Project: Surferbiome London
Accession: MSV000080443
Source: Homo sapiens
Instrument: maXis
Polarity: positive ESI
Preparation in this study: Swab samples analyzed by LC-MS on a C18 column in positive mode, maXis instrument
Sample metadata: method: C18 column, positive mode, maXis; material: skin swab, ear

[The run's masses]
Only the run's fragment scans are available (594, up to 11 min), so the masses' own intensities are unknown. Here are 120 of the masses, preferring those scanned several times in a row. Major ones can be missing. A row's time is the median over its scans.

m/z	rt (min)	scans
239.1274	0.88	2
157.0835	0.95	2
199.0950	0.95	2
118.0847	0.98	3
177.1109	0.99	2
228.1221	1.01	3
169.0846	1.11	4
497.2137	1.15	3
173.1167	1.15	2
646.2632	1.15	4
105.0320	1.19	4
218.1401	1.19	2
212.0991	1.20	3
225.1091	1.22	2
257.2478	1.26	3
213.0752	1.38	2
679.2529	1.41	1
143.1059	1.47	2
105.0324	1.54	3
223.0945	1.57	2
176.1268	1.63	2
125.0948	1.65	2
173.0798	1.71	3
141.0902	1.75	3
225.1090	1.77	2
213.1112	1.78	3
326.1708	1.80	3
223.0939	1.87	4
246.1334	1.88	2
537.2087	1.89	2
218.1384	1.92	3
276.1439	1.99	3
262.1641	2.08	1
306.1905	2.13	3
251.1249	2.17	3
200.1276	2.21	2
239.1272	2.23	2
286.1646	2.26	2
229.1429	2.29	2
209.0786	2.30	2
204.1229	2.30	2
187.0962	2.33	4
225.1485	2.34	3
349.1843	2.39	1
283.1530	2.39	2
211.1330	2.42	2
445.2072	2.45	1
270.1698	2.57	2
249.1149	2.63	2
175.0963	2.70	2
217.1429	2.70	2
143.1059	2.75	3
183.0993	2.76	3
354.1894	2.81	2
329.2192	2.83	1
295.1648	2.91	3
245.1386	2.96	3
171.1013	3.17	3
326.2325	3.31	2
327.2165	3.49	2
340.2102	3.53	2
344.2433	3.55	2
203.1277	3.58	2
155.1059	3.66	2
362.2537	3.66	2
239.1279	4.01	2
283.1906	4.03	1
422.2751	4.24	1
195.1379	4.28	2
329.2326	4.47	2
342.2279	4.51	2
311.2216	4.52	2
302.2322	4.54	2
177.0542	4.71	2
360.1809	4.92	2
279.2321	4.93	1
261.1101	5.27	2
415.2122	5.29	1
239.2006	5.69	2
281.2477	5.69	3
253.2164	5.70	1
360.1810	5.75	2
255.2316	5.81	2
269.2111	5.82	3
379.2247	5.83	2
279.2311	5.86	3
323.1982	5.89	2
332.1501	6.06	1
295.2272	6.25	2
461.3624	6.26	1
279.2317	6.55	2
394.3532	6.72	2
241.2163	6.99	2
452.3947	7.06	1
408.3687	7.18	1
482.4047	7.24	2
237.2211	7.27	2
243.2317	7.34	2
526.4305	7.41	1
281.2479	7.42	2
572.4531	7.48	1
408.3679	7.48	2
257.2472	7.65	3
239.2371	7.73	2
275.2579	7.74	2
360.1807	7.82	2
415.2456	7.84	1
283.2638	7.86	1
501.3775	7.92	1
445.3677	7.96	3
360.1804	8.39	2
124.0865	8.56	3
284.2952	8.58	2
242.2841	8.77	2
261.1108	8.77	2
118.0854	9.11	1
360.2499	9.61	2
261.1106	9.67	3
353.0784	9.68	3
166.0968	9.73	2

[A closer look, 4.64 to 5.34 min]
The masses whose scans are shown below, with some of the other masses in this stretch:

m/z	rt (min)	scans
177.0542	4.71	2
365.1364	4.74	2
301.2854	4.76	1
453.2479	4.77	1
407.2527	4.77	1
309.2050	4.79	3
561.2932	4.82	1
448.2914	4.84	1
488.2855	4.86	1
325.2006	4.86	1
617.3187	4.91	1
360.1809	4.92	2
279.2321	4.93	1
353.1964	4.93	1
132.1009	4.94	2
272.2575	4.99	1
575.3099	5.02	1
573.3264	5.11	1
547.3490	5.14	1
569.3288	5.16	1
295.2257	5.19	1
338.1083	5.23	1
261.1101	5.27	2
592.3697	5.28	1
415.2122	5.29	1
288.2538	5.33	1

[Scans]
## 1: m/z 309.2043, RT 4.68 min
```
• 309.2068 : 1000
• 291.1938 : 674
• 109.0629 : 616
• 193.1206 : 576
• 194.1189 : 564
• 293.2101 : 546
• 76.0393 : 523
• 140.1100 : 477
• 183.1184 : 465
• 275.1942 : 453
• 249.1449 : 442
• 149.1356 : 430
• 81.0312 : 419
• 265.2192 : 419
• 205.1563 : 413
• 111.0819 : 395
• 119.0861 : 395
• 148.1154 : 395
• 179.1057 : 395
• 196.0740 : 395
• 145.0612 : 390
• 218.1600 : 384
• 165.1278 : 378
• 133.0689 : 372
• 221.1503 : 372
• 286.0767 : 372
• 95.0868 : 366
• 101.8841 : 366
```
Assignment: Tentative composition C18H29O4+. A better scan would help confirm this. Much of the strong signal is not assigned to this ion.

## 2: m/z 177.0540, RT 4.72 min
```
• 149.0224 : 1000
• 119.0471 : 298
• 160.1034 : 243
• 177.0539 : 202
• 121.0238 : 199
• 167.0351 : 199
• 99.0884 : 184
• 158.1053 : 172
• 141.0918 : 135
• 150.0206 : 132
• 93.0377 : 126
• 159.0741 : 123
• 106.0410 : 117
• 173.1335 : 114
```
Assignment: Ion formula C10H9O3+; adduct and structure open. A better scan would help confirm this. Much of the strong signal is not assigned to this ion.

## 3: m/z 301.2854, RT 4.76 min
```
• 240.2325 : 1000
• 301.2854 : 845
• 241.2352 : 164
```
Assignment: [M+H]+ of C17H36N2O2; probably lauramidopropyl dimethylamine oxide, CCCCCCCCCCCC(=O)NCCC[N+](C)(C)[O-] or a near isomer. Class: Fatty Acyls.
Peak formulas, by exact mass:
  240.2325: C15H30NO+
  301.2854: C17H37N2O2+ (precursor)

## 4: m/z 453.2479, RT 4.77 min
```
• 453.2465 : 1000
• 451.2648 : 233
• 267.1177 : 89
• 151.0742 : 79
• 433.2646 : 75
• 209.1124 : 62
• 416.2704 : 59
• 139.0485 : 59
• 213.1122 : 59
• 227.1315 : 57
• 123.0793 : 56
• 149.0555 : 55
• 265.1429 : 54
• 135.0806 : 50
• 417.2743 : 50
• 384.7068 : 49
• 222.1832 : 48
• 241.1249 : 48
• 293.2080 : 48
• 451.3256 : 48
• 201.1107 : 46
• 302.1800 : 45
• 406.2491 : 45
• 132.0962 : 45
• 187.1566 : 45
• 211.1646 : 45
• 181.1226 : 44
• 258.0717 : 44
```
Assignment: Small ions: 135.0806 C9H11O+.

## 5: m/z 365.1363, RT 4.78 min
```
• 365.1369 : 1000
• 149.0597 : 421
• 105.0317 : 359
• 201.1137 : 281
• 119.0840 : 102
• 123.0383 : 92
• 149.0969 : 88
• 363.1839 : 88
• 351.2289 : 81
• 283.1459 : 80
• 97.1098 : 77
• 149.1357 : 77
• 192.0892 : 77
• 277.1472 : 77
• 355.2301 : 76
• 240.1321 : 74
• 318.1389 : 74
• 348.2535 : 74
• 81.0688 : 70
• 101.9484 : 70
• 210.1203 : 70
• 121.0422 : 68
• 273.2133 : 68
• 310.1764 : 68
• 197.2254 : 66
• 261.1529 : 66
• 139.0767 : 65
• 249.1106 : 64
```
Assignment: Tentative composition C20H22NaO5+.

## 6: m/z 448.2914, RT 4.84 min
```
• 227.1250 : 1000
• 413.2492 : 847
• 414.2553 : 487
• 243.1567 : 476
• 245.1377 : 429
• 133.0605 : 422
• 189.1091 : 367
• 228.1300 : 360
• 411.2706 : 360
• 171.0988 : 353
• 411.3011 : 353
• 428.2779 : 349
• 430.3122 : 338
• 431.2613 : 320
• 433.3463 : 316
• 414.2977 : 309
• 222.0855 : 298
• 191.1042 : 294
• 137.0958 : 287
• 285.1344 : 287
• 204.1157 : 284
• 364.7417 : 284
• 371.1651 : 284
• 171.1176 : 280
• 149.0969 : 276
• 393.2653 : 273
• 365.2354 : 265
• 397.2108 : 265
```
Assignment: Losses from the precursor: NH3 to 431.2613. Small ions: 137.0958 C9H13O+.

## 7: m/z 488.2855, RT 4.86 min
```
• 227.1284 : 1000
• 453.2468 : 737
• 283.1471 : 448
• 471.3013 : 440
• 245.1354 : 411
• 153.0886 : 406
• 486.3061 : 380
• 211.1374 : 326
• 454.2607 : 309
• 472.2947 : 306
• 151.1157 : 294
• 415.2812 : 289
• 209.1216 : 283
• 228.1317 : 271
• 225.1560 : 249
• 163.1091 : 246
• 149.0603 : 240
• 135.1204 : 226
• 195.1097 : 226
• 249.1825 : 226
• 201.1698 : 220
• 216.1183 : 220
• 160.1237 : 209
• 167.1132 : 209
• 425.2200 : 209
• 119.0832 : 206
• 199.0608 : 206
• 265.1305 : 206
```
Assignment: Losses from the precursor: H2O + NH3 to 453.2468.

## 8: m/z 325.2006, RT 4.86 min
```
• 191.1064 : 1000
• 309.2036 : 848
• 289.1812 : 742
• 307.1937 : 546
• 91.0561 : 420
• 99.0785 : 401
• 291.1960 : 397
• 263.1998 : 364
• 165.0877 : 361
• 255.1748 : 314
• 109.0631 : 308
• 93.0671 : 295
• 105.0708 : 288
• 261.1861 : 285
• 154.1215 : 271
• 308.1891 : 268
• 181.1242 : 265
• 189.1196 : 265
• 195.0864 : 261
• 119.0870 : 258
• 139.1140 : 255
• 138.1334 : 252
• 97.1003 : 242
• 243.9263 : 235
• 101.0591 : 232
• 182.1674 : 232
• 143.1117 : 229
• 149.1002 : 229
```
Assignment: Tentative composition C18H29O5+.

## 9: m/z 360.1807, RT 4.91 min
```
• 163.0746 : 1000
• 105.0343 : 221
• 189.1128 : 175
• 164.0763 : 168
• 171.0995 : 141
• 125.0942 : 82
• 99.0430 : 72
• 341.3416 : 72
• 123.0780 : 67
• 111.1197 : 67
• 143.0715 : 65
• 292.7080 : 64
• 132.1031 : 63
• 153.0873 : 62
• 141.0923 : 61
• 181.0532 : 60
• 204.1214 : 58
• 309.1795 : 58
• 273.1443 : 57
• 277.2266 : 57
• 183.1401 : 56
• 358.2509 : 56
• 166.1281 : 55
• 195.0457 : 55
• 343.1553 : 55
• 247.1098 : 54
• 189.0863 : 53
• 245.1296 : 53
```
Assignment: Ion formula C20H26NO5+; adduct and structure open.
Peak formulas, by exact mass:
  99.0430: C5H7O2+
  163.0746: C10H11O2+
  204.1214: C9H18NO4+
  247.1098: C18H15O+

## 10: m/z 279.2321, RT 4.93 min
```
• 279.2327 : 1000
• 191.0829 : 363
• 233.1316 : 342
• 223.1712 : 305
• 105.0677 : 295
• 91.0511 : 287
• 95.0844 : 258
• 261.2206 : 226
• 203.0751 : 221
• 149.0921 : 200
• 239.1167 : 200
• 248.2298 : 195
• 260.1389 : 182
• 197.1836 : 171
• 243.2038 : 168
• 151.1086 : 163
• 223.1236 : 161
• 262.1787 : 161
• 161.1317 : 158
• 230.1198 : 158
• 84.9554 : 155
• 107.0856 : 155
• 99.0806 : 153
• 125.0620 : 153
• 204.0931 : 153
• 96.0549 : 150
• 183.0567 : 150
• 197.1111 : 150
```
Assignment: Tentative composition C18H31O2+. Much of the strong signal is not assigned to this ion.

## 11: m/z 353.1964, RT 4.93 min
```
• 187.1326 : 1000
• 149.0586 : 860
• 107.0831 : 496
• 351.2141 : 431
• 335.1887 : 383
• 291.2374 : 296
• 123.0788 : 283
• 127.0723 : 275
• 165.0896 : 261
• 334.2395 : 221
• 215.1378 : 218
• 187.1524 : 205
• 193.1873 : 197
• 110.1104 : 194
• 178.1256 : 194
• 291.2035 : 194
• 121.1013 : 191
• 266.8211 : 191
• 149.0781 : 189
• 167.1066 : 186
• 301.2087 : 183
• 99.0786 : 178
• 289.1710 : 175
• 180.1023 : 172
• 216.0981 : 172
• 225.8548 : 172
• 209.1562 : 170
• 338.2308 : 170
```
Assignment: Tentative composition C19H29O6+. Much of the strong signal is not assigned to this ion.

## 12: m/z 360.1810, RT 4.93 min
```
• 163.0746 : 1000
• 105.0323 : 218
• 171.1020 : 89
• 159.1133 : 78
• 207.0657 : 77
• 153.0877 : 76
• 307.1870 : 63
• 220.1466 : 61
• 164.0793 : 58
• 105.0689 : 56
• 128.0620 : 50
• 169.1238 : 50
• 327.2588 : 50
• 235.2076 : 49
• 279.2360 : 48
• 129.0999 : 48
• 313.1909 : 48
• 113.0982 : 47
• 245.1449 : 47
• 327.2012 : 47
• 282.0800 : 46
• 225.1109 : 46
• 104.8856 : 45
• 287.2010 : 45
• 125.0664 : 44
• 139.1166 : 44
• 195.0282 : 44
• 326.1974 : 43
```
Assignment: Ion formula C20H26NO5+; adduct and structure open.
Peak formulas, by exact mass:
  105.0323: C7H5O+
  105.0689: C8H9+
  163.0746: C10H11O2+
  195.0282: C9H7O5+
  225.1109: C12H17O4+

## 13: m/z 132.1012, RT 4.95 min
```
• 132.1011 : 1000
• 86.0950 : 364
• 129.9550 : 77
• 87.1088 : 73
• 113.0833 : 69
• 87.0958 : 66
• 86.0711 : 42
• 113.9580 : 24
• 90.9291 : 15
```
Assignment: Tentative composition C6H14NO2+. A better scan would help confirm this.

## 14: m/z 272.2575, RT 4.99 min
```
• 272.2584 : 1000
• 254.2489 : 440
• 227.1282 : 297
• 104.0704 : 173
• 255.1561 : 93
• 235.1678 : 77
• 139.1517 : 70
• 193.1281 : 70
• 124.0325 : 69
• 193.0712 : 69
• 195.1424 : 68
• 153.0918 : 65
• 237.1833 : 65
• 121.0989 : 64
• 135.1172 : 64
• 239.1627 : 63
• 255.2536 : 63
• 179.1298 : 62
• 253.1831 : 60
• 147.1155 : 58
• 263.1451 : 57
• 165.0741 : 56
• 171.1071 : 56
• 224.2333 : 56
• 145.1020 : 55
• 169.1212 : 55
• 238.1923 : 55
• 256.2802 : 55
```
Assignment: Tentative composition C16H34NO2+. A better scan would help confirm this.

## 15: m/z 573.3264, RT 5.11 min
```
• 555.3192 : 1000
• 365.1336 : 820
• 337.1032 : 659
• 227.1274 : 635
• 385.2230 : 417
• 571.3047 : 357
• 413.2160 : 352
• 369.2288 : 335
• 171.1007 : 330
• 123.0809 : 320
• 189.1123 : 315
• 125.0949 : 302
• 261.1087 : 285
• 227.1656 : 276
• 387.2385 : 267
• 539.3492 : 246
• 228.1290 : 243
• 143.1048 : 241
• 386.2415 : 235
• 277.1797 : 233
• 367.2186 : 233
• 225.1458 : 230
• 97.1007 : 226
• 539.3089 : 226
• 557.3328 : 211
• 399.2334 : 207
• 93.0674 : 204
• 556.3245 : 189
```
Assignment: Tentative composition C25H45N6O9+. The call may need more than this one scan.
Peak formulas, by exact mass:
  97.1007: C7H13+
  123.0809: C8H11O+
  125.0949: C8H13O+
  171.1007: C9H15O3+
  225.1458: C9H17N6O+
  227.1656: C16H21N+•
  261.1087: C11H13N6O2+
  277.1797: C17H25O3+
  386.2415: C22H32N3O3+

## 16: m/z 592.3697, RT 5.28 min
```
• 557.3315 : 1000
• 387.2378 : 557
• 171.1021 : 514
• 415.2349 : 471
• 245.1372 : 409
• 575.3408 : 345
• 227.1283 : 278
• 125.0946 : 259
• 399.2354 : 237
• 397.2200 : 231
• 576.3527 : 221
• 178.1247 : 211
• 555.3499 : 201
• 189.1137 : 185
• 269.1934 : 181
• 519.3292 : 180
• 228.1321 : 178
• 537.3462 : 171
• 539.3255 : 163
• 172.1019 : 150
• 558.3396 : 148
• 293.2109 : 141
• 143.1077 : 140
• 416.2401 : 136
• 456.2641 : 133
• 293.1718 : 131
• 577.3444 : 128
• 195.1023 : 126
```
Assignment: Ion formula C29H54NO11+; adduct and structure open. A better scan would help confirm this.
Peak formulas, by exact mass:
  125.0946: C8H13O+
  189.1137: C12H15NO+•
  195.1023: C14H13N+•
  227.1283: C15H17NO+•
  245.1372: C12H21O5+
  293.1718: C17H25O4+
  293.2109: C18H29O3+
  387.2378: C20H35O7+
  399.2354: C21H35O7+
  557.3315: C29H49O10+
  558.3396: C29H50O10+•
  575.3408: C29H51O11+
  577.3444: C28H51NO11+•

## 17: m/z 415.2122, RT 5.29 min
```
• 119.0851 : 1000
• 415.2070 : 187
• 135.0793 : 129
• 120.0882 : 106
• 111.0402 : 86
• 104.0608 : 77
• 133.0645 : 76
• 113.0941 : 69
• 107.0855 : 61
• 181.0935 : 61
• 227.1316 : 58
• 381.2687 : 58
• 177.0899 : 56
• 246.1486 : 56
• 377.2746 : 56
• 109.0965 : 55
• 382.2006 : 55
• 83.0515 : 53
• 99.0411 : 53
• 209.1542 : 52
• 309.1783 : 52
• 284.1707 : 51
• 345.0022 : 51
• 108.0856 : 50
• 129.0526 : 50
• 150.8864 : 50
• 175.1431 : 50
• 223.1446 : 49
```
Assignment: Likely formula C24H30O6 ([M+H]+, ion C24H31O6+).
Peak formulas, by exact mass:
  107.0855: C8H11+
  119.0851: C9H11+
  133.0645: C9H9O+
  135.0793: C9H11O+
  177.0899: C11H13O2+
  415.2070: C24H31O6+ (precursor)

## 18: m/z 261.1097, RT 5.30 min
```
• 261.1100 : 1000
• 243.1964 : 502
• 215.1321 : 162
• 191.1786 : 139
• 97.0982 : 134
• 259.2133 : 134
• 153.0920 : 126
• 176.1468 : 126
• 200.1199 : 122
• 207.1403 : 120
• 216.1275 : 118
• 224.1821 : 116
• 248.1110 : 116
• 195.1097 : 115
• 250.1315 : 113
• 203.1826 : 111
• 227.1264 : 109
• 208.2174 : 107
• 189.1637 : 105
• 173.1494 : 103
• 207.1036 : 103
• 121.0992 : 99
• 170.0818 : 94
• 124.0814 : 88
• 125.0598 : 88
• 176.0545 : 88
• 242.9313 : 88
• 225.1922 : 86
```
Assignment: Tentative composition C13H18NaO4+. This ion alone may not settle the call. Much of the strong signal is not assigned to this ion.

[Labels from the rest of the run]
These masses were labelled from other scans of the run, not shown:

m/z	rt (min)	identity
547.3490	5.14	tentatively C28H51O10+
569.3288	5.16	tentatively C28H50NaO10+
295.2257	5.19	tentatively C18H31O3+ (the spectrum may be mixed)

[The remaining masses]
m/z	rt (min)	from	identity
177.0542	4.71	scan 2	probably C10H9O3+ (the spectrum may be mixed)
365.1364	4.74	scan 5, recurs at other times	tentatively C20H22NaO5+ (perhaps background, or a peak's tail)
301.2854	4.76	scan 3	likely lauramidopropyl dimethylamine oxide or an isomer, C17H36N2O2 [M+H]+, usually a lab contaminant
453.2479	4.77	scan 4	not assigned
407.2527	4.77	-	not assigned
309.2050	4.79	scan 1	tentatively C18H29O4+ (the spectrum may be mixed)
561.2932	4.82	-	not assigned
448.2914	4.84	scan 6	not assigned
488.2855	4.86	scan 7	not assigned
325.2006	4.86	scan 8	tentatively C18H29O5+
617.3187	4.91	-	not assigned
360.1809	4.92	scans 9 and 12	C20H26NO5+
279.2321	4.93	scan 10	tentatively C18H31O2+ (the spectrum may be mixed)
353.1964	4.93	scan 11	tentatively C19H29O6+ (the spectrum may be mixed)
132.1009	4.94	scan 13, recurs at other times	tentatively C6H14NO2+ (perhaps background, or a peak's tail)
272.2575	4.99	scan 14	tentatively C16H34NO2+
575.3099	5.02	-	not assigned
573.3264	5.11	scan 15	tentatively C25H45N6O9+
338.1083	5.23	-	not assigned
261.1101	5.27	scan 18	tentatively C13H18NaO4+ (the spectrum may be mixed)
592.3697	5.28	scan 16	probably C29H54NO11+
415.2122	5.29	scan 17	probably C24H30O6 [M+H]+
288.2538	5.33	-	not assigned